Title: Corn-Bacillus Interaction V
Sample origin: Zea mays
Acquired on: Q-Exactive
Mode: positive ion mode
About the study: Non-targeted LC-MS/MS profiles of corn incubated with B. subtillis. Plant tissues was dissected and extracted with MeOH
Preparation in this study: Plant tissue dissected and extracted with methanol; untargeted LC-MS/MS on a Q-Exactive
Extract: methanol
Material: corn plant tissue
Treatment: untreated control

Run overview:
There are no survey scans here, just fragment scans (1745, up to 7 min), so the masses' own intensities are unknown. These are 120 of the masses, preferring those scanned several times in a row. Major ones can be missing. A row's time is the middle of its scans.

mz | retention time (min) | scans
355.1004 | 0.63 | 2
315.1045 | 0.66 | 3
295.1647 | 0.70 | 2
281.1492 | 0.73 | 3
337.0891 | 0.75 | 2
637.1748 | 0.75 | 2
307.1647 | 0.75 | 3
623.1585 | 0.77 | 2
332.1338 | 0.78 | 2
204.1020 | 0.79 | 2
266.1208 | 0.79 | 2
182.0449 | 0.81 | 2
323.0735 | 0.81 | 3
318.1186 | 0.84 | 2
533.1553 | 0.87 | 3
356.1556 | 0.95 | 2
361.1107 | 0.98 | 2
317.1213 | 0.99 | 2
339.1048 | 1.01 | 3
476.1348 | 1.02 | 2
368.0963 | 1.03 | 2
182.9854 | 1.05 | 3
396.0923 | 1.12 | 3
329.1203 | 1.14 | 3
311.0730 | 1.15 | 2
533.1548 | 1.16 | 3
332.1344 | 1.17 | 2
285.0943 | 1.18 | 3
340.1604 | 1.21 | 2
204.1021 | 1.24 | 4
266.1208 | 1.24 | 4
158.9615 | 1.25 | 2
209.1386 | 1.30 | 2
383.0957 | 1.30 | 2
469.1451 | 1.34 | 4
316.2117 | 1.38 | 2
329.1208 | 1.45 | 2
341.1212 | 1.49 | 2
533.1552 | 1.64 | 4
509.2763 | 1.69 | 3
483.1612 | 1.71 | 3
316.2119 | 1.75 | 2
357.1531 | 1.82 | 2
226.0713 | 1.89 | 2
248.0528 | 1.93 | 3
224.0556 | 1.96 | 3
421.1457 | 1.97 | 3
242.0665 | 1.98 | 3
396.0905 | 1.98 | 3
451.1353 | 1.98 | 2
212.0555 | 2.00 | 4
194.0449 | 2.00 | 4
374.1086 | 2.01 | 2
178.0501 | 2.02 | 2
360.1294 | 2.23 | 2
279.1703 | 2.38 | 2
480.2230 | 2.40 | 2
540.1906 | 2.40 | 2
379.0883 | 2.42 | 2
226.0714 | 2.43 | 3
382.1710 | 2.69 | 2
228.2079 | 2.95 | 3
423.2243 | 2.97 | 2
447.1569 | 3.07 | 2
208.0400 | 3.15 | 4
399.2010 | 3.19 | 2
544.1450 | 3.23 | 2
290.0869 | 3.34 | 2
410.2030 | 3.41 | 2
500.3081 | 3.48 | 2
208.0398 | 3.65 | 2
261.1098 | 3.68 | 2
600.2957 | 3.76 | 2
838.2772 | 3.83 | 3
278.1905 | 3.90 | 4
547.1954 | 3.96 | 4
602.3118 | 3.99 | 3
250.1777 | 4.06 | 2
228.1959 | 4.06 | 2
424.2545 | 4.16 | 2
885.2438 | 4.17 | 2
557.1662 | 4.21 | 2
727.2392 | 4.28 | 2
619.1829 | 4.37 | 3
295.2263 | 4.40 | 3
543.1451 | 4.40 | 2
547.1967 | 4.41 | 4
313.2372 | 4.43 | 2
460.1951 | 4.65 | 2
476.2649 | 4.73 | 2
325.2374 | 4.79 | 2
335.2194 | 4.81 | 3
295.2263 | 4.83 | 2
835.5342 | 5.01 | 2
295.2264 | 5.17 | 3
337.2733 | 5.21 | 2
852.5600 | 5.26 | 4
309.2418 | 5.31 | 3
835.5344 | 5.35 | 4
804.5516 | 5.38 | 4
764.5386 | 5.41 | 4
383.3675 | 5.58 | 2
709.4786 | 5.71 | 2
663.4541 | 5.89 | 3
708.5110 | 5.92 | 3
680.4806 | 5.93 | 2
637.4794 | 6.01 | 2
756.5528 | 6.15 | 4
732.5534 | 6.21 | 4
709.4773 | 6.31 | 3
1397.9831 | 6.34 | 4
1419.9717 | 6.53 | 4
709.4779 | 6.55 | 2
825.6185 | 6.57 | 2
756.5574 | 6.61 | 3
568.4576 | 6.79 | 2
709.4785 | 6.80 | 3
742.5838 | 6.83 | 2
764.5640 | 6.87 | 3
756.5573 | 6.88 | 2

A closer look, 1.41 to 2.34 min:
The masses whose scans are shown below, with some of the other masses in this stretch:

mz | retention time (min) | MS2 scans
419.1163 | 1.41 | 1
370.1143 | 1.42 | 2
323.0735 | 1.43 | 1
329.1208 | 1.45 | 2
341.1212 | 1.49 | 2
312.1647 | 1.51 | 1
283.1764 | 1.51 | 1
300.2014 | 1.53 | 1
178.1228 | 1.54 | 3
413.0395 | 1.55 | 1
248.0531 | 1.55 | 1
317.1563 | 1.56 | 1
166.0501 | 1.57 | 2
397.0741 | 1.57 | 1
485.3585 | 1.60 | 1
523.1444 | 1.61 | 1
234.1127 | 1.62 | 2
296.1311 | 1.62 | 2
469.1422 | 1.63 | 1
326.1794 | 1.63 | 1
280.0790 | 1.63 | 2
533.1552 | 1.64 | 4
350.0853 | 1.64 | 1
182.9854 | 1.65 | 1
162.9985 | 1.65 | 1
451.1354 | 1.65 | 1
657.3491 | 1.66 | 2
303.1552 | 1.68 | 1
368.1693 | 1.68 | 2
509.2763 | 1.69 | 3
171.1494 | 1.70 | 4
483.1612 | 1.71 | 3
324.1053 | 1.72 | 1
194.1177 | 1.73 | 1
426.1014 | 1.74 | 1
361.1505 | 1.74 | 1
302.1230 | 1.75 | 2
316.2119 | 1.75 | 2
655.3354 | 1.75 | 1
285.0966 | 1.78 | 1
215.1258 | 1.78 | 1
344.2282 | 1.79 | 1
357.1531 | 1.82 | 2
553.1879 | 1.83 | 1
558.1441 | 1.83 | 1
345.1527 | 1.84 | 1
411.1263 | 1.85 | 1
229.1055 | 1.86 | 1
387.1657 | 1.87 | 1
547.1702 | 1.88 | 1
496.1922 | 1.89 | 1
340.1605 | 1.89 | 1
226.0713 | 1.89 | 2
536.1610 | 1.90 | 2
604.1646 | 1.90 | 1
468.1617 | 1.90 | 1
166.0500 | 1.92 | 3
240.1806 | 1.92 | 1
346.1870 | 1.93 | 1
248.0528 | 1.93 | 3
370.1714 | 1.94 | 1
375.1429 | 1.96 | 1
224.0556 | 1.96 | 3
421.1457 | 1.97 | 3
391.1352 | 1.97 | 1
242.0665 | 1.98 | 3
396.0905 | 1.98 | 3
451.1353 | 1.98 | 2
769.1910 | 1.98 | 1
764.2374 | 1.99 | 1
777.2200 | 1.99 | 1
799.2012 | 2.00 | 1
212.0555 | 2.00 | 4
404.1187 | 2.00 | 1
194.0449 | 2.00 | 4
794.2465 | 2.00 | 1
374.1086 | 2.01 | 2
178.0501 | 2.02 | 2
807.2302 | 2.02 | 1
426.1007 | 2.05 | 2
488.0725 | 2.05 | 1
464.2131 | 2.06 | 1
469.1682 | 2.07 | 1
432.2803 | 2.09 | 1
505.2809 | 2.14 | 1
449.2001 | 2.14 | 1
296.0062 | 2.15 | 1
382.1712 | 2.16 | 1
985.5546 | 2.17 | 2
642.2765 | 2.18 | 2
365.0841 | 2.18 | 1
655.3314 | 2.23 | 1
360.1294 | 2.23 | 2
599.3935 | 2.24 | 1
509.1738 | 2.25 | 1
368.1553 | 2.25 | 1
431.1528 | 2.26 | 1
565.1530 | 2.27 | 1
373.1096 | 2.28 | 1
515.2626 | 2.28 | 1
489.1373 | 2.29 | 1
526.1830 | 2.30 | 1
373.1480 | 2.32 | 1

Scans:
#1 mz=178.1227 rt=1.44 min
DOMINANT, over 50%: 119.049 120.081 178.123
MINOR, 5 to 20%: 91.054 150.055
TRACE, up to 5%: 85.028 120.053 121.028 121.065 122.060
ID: Likely formula C11H15NO ([M+H]+, ion C11H16NO+).
Structure candidates for C11H15NO [M+H]+, most likely first:
  4-anilinopentan-2-one, CC(=O)CC(C)Nc1ccccc1 (0.16)
  other (0.84)

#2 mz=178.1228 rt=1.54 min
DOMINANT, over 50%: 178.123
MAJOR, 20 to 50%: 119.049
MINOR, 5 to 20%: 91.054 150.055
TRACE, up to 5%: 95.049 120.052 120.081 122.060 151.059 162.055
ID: Composition C11H16NO+; not identified further.

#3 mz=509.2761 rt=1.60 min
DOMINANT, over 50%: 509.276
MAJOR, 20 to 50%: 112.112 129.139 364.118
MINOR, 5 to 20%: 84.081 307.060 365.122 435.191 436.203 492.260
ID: Likely formula C28H36N4O5 ([M+H]+, ion C28H37N4O5+).

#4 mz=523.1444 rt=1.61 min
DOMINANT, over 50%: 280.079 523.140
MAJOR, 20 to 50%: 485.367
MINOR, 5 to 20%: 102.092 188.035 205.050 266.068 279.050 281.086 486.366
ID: Ion formula probably C22H28NaO13+. This scan alone may not settle the call.

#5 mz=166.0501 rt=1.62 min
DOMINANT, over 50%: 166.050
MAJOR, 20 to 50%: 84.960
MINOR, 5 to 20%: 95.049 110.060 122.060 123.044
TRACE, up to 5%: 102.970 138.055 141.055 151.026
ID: Composition C8H8NO3+; not identified further.

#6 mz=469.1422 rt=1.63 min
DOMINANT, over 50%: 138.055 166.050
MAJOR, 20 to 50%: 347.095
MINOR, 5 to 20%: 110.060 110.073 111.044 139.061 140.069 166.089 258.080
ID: Small ions: 138.055 C7H8NO2+, 111.044 C6H7O2+, 110.060 C6H8NO+.

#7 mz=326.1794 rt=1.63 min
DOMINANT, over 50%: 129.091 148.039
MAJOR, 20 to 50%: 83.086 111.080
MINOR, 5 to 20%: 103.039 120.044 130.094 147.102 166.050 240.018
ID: Ranked ion formulas (unconfirmed): C17H28NO3S+, score 0.27. Small ions: 147.102 C7H15O3+, 129.091 C7H13O2+, 111.080 C7H11O+, 103.039 C4H7O3+, 83.086 C6H11+.

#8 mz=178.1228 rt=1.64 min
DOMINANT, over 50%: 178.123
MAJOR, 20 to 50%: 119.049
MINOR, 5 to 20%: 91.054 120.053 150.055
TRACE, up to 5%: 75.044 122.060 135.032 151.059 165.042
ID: Composition C11H16NO+; not identified further.

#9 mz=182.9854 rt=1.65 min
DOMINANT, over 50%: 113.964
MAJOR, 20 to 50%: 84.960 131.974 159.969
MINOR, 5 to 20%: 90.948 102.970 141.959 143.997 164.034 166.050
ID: Reads as inorganic or metal-containing ion.

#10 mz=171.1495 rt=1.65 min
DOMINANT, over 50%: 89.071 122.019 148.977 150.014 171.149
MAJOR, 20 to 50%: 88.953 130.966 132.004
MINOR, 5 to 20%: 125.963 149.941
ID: Ion formula probably C9H19N2O+. This spectrum alone may not be enough to confirm it. Some main peaks are unassigned, so the spectrum may be mixed.

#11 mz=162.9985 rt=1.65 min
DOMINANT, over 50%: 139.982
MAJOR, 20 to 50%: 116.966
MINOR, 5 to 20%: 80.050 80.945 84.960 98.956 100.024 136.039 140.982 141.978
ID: Reads as inorganic or metal-containing ion.

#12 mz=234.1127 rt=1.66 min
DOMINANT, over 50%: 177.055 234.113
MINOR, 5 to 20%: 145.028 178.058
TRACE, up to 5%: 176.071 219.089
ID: Composition C13H16NO3+; not identified further.

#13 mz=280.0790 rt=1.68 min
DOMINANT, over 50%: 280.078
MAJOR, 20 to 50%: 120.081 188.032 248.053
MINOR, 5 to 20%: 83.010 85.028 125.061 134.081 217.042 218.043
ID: Ion formula probably C11H15NNaO6+. This scan alone may not settle the call.

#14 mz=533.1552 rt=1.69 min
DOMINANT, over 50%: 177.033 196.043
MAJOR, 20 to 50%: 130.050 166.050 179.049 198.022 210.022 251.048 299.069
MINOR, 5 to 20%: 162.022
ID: Likely formula C20H28N4O11S ([M+H]+, ion C20H29N4O11S+). Likely class: Carboxylic acids and derivatives.

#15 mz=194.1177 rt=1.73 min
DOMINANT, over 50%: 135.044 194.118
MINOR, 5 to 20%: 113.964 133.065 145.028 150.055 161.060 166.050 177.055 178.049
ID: Ion formula probably C11H16NO2+.

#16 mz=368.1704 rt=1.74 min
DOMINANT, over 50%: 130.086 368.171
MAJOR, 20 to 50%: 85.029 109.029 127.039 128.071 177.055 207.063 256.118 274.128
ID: Ion formula probably C18H26NO7+. This scan alone may not settle the call.

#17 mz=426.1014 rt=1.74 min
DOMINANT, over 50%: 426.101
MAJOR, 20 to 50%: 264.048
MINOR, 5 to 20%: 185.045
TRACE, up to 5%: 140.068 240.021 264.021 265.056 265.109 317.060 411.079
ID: Likely formula C16H21NO11 ([M+Na]+, ion C16H21NNaO11+).
Structure candidates for C16H21NO11 [M+Na]+, most likely first:
  COc1ccc2c(c1OC)OC(OC1OC(CO)C(O)C(O)C1O)C(=O)N2O (0.13)
  other (0.87)

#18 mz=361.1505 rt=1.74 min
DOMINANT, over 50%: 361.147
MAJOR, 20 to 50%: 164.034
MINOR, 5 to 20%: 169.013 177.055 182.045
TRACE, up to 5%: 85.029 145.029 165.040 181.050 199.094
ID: Small ions: 85.029 C4H5O2+.

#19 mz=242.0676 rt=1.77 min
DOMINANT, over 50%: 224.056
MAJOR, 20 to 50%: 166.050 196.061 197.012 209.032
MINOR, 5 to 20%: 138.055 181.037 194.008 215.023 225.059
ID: Ion formula probably C10H12NO6+.
Structure candidates for C10H11NO6 [M+H]+, most likely first:
  2,4-Dihydroxy-7,8-dimethoxy-2H-1,4-benzoxazin-3(4H)-one, COc1ccc2c(c1OC)OC(O)C(=O)N2O (0.26)
  6-amino-4,7-dimethoxy-1,3-benzodioxole-5-carboxylic acid, COc1c(N)c(C(=O)O)c(OC)c2c1OCO2 (0.09)
  2,4-Dihydroxy-6,7-dimethoxy-2H-1,4-benzoxazin-3(4H)-one, COc1cc2c(cc1OC)N(O)C(=O)C(O)O2 (0.03)
  other (0.62)

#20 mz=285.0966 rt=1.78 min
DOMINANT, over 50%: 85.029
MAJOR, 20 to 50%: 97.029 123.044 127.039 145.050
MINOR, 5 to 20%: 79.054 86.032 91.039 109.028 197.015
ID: Tentatively Benzoyl-beta-D-glucoside, O=C(OC1OC(CO)C(O)C(O)C1O)c1ccccc1 or a related isomer (C13H16O7, [M+H]+). Likely class: Organooxygen compounds.

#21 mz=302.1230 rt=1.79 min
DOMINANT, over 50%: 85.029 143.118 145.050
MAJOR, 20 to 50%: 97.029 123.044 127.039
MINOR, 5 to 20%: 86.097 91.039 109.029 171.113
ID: Appears at about the same time as scan 20, and the two masses fit one molecule, C13H16O7, as [M+H]+ there and [M+NH4]+ here. Tentatively Benzoyl-beta-D-glucoside, O=C(OC1OC(CO)C(O)C(O)C1O)c1ccccc1 or a related isomer (C13H16O7, [M+NH4]+). Likely class: Organooxygen compounds.

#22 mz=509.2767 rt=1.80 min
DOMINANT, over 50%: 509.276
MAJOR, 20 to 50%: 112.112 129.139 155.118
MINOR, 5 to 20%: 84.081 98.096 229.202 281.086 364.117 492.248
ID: Likely formula C28H36N4O5 ([M+H]+, ion C28H37N4O5+).

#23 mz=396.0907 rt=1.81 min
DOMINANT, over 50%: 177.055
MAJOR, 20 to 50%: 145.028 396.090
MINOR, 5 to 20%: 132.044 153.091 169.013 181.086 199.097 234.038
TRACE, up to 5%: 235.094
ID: Tentatively DIMBOA + O-Hex, COc1ccc2c(c1)OC(OC1OC(CO)C(O)C(O)C1O)C(=O)N2O or a related isomer (C15H19NO10, [M+Na]+). This scan alone may not settle the call.

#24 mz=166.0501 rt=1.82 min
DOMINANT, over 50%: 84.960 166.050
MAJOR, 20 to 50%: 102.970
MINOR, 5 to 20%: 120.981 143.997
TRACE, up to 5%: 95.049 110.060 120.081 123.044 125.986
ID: Composition C8H8NO3+; not identified further. Possibly formed in the source. Some main peaks are unassigned, so the spectrum may be mixed.

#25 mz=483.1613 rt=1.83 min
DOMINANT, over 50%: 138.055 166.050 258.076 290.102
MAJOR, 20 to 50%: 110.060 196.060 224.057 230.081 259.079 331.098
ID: Ion formula probably C21H27N2O11+.

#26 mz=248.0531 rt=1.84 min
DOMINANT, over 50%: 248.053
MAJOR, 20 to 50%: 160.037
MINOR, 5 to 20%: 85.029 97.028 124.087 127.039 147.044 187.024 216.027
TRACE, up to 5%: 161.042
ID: Likely formula C10H11NO5 ([M+Na]+, ion C10H11NNaO5+). This ion alone may not settle the call.

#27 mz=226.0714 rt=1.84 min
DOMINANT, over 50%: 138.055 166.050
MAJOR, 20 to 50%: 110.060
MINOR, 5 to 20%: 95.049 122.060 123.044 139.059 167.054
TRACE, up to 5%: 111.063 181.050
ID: Appears at about the same time as scan 26, and the two masses fit one molecule, C10H11NO5, as [M+Na]+ there and [M+H]+ here. [M+H]+ of HDMBOA (C10H11NO5); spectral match. COc1ccc2c(c1)OC(O)C(=O)N2OC. Class: Organoheterocyclic compounds / Benzoxazines.

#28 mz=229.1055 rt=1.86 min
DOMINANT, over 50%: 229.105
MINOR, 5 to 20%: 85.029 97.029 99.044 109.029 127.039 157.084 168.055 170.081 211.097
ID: Small ions: 170.081 C8H12NO3+, 109.029 C6H5O2+, 99.044 C5H7O2+, 97.029 C5H5O2+, 85.029 C4H5O2+.

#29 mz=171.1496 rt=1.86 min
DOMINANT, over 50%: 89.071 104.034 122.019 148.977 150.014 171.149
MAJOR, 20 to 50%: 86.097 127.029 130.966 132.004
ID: Ion formula probably C9H19N2O+. This spectrum alone may not be enough to confirm it. Some main peaks are unassigned, so the spectrum may be mixed.

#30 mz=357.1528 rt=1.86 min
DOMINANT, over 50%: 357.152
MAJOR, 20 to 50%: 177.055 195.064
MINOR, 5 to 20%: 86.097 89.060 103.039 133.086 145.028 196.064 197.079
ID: Small ions: 133.086 C6H13O3+, 103.039 C4H7O3+, 89.060 C4H9O2+, 86.097 C5H12N+. Often a marker: 89.060 (polyethylene glycol unit); isomers are possible.

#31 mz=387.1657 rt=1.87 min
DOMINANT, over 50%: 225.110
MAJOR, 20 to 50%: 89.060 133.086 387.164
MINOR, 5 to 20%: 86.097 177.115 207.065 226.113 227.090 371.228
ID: Small ions: 133.086 C6H13O3+, 89.060 C4H9O2+. Often a marker: 133.086 (polyethylene glycol unit), 89.060 (polyethylene glycol unit); isomers are possible.

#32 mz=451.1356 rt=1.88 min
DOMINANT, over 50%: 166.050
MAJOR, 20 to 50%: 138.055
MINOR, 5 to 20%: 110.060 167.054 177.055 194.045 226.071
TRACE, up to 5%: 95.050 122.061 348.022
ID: Ion formula probably C20H23N2O10+.

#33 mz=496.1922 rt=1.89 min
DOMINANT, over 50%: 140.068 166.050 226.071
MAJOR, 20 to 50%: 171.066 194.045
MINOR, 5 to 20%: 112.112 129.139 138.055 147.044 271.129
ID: Small ions: 138.055 C7H8NO2+, 129.139 C7H17N2+, 112.112 C7H14N+.

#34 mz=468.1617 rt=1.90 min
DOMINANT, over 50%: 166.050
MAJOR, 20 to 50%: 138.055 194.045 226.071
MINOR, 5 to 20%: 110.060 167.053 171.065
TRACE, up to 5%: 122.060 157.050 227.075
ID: Appears at about the same time as scan 27, and the two masses fit one molecule, C10H11NO5, as [M+H]+ there and [2M+NH4]+ here. [2M+NH4]+ of C10H11NO5; best candidate, uncertain: HDMBOA, COc1ccc2c(c1)OC(O)C(=O)N2OC. This ion alone may not settle the call.

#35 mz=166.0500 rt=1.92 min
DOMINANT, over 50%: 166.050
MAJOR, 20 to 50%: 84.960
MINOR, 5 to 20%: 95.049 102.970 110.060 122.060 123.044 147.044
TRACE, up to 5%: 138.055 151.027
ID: Ion formula probably C8H8NO3+. Possibly formed in the source.

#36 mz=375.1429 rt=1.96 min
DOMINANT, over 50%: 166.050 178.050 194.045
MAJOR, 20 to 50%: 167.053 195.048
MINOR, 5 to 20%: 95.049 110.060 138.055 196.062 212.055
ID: Small ions: 138.055 C7H8NO2+, 110.060 C6H8NO+, 95.049 C6H7O+.

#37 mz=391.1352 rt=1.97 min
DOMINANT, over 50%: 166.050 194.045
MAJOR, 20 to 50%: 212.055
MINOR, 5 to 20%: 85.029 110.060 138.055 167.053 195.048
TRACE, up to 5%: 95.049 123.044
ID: Appears at about the same time as scan 23, and together they fit one molecule, C15H19NO10, as [M+Na]+ there and [M+NH4]+ here. [M+NH4]+ of C15H19NO10: DIMBOA + O-Hex, COc1ccc2c(c1)OC(OC1OC(CO)C(O)C(O)C1O)C(=O)N2O, or an isomer much like it. Likely class: Organooxygen compounds.

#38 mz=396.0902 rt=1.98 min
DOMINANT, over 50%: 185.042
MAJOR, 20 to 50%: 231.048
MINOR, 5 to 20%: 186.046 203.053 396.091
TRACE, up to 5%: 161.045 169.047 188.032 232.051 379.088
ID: Appears at about the same time as scan 37, and the two masses fit one molecule, C15H19NO10, as [M+NH4]+ there and [M+Na]+ here. Likely DIMBOA + O-Hex, COc1ccc2c(c1)OC(OC1OC(CO)C(O)C(O)C1O)C(=O)N2O or a close isomer (C15H19NO10, [M+Na]+).

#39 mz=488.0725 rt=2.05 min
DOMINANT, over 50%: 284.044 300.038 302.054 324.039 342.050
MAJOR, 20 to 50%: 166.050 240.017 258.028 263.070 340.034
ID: Unknown.

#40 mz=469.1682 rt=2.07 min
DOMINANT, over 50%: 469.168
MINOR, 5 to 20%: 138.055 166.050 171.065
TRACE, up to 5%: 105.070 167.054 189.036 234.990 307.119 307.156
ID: Composition C20H30NaO11+; not identified further. This ion alone may not settle the call.

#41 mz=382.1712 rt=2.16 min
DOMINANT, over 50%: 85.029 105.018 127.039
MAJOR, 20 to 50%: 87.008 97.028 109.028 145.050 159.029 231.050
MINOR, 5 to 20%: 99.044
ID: Likely formula C15H24O10 ([M+NH4]+, ion C15H28NO10+).
Structure candidates for C15H24O10 [M+NH4]+, most likely first:
  CCCCCC(=O)OC1OC(COC(=O)CC(=O)O)C(O)C(O)C1O (in silico) (0.20)
  other (0.80)

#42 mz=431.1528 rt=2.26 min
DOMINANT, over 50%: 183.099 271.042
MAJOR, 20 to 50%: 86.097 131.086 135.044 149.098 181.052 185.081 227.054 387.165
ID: Small ions: 131.086 C10H11+, 86.097 C5H12N+. Often a marker: 86.097 (leucine or isoleucine immonium); isomers are possible.

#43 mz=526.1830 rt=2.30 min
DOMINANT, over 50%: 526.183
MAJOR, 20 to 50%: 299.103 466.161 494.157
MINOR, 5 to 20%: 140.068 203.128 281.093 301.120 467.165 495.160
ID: Neutral losses: CH4O to 494.157, C2H4O2 to 466.161.

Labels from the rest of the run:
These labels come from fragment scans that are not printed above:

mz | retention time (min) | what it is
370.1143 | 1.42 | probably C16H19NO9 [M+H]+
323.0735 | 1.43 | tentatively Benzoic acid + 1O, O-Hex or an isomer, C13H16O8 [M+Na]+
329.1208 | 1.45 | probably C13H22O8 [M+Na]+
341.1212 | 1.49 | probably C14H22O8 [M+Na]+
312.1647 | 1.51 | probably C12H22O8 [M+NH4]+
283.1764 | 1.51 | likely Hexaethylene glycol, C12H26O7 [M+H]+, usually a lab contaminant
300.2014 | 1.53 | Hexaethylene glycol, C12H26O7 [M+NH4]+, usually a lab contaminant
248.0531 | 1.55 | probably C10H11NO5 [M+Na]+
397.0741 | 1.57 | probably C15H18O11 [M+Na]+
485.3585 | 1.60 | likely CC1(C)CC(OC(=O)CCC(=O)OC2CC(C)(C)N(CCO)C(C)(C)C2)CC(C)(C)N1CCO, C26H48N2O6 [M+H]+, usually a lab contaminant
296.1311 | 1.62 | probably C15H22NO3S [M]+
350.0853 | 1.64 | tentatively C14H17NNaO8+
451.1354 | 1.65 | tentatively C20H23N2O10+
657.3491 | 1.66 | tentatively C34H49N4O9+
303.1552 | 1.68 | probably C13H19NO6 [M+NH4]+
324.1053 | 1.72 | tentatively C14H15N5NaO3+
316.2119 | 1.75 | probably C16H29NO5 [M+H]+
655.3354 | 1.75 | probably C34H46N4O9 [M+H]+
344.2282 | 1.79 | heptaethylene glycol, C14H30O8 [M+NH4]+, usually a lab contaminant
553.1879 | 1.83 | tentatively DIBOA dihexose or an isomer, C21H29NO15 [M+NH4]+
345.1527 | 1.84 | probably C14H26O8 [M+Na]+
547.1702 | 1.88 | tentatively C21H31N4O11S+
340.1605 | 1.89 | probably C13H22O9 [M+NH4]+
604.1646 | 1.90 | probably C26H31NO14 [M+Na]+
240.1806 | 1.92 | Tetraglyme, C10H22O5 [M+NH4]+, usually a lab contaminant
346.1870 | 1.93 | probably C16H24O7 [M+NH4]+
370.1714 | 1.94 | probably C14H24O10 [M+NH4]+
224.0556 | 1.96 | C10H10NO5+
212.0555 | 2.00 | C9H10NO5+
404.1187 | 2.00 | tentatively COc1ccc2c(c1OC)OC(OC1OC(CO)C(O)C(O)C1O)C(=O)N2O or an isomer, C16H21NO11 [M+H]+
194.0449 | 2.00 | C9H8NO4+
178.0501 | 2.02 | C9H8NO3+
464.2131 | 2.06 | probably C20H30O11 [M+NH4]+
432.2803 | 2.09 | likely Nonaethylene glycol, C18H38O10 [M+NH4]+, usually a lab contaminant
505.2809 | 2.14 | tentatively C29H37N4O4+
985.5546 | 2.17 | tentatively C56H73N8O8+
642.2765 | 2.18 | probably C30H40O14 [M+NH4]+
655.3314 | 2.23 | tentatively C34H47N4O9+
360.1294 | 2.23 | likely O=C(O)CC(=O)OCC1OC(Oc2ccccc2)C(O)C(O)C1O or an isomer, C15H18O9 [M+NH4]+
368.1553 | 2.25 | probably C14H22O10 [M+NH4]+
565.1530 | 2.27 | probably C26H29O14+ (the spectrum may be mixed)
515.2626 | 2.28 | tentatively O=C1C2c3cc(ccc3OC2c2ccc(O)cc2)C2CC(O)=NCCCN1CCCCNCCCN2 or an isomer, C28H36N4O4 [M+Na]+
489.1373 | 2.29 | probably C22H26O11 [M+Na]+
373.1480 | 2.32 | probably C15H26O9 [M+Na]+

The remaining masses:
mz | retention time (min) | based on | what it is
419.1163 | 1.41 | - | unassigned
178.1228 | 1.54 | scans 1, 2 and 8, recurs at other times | probably C11H15NO [M+H]+ (perhaps background, or a peak's tail)
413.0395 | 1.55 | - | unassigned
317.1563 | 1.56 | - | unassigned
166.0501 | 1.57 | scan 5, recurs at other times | C8H8NO3+ (perhaps background, or a peak's tail)
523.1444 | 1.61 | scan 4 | tentatively C22H28NaO13+
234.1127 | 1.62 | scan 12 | C13H16NO3+
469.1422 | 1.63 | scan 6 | unassigned
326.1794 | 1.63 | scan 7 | unassigned
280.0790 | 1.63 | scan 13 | tentatively C11H15NNaO6+
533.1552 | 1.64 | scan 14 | probably C20H28N4O11S [M+H]+
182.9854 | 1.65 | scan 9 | probably an inorganic or metal-containing ion
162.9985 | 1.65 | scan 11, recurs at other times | probably an inorganic or metal-containing ion (perhaps background, or a peak's tail)
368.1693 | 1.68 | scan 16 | tentatively C18H26NO7+
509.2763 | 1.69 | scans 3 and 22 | probably C28H36N4O5 [M+H]+
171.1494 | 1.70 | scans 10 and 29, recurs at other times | tentatively C9H19N2O+ (the spectrum may be mixed) (perhaps background, or a peak's tail)
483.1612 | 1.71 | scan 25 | tentatively C21H27N2O11+
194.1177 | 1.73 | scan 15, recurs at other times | tentatively C11H16NO2+ (perhaps background, or a peak's tail)
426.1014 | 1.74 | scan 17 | probably C16H21NO11 [M+Na]+
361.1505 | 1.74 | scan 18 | unassigned
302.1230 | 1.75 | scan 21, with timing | probably [M+NH4]+ of the molecule that gives 285.0966 (tentatively Benzoyl-beta-D-glucoside or an isomer)
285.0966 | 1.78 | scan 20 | tentatively Benzoyl-beta-D-glucoside or an isomer, C13H16O7 [M+H]+
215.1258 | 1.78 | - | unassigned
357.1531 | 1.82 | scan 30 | unassigned
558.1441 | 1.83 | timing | probably [M+Na]+ of the molecule that gives 553.1879 (tentatively DIBOA dihexose or an isomer)
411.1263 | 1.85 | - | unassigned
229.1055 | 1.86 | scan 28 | unassigned
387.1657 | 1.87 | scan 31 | unassigned
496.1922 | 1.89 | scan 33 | unassigned
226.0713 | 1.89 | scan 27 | putatively HDMBOA, C10H11NO5 [M+H]+
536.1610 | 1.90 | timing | probably [M+H]+ of the molecule that gives 553.1879 (tentatively DIBOA dihexose or an isomer)
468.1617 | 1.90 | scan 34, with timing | probably [2M+NH4]+ of the molecule that gives 226.0713 (putatively HDMBOA)
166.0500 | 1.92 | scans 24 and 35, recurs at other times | probably C8H8NO3+ (the spectrum may be mixed) (perhaps background, or a peak's tail)
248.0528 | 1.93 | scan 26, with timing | probably [M+Na]+ of the molecule that gives 226.0713 (putatively HDMBOA)
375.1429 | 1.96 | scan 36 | unassigned
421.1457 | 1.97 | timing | probably [M+NH4]+ of the molecule that gives 404.1187 (C16H21NO11)
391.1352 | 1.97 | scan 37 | DIMBOA + O-Hex or an isomer, C15H19NO10 [M+NH4]+
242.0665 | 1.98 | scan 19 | tentatively C10H12NO6+
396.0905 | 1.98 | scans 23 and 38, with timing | probably [M+Na]+ of the molecule that gives 391.1352 (DIMBOA + O-Hex or an isomer)
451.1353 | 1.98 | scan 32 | tentatively C20H23N2O10+
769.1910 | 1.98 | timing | probably [2M+Na]+ of the molecule that gives 391.1352 (DIMBOA + O-Hex or an isomer)
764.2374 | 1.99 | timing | probably [2M+NH4]+ of the molecule that gives 391.1352 (DIMBOA + O-Hex or an isomer)
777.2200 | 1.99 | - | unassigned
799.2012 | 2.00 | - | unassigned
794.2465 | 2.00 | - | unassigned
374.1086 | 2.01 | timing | probably [M+H]+ of the molecule that gives 391.1352 (DIMBOA + O-Hex or an isomer)
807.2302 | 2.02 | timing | probably [2M+H]+ of the molecule that gives 404.1187 (C16H21NO11)
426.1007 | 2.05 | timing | probably [M+Na]+ of the molecule that gives 404.1187 (C16H21NO11)
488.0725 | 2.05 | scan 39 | unassigned
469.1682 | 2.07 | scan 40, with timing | probably [M+Na]+ of the molecule that gives 464.2131 (C20H30O11)
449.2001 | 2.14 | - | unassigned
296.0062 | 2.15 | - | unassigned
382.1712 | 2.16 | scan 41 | probably C15H24O10 [M+NH4]+
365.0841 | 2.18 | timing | probably [M+Na]+ of the molecule that gives 360.1294 (likely O=C(O)CC(=O)OCC1OC(Oc2ccccc2)C(O)C(O)C1O or an isomer)
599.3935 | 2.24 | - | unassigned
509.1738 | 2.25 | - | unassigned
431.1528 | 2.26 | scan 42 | unassigned
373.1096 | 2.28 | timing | probably [M+Na]+ of the molecule that gives 368.1553 (C14H22O10)
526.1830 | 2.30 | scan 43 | unassigned

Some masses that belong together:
- At 1.78 min, 2 masses probably come from one molecule, tentatively Benzoyl-beta-D-glucoside or an isomer (C13H16O7): 285.0966 [M+H]+ and 302.1230 [M+NH4]+.
- At 1.83 min, 3 masses probably come from one molecule, tentatively DIBOA dihexose or an isomer (C21H29NO15): 553.1879 [M+NH4]+, 536.1610 [M+H]+ and 558.1441 [M+Na]+.
- At 1.89 min, 3 masses probably come from one molecule, putatively HDMBOA (C10H11NO5): 226.0713 [M+H]+, 248.0528 [M+Na]+ and 468.1617 [2M+NH4]+.
- At 1.97 min, 5 masses probably come from one molecule, DIMBOA + O-Hex or an isomer (C15H19NO10): 391.1352 [M+NH4]+, 374.1086 [M+H]+, 396.0905 [M+Na]+, 769.1910 [2M+Na]+ and 764.2374 [2M+NH4]+.
- At 2.00 min, 4 masses probably come from one molecule, tentatively COc1ccc2c(c1OC)OC(OC1OC(CO)C(O)C(O)C1O)C(=O)N2O or an isomer (C16H21NO11): 404.1187 [M+H]+, 426.1007 [M+Na]+, 421.1457 [M+NH4]+ and 807.2302 [2M+H]+.
- At 2.06 min, 2 masses probably come from one molecule, C20H30O11: 464.2131 [M+NH4]+ and 469.1682 [M+Na]+.
- At 2.23 min, 2 masses probably come from one molecule, likely O=C(O)CC(=O)OCC1OC(Oc2ccccc2)C(O)C(O)C1O or an isomer (C15H18O9): 360.1294 [M+NH4]+ and 365.0841 [M+Na]+.
- At 2.25 min, 2 masses probably come from one molecule, C14H22O10: 368.1553 [M+NH4]+ and 373.1096 [M+Na]+.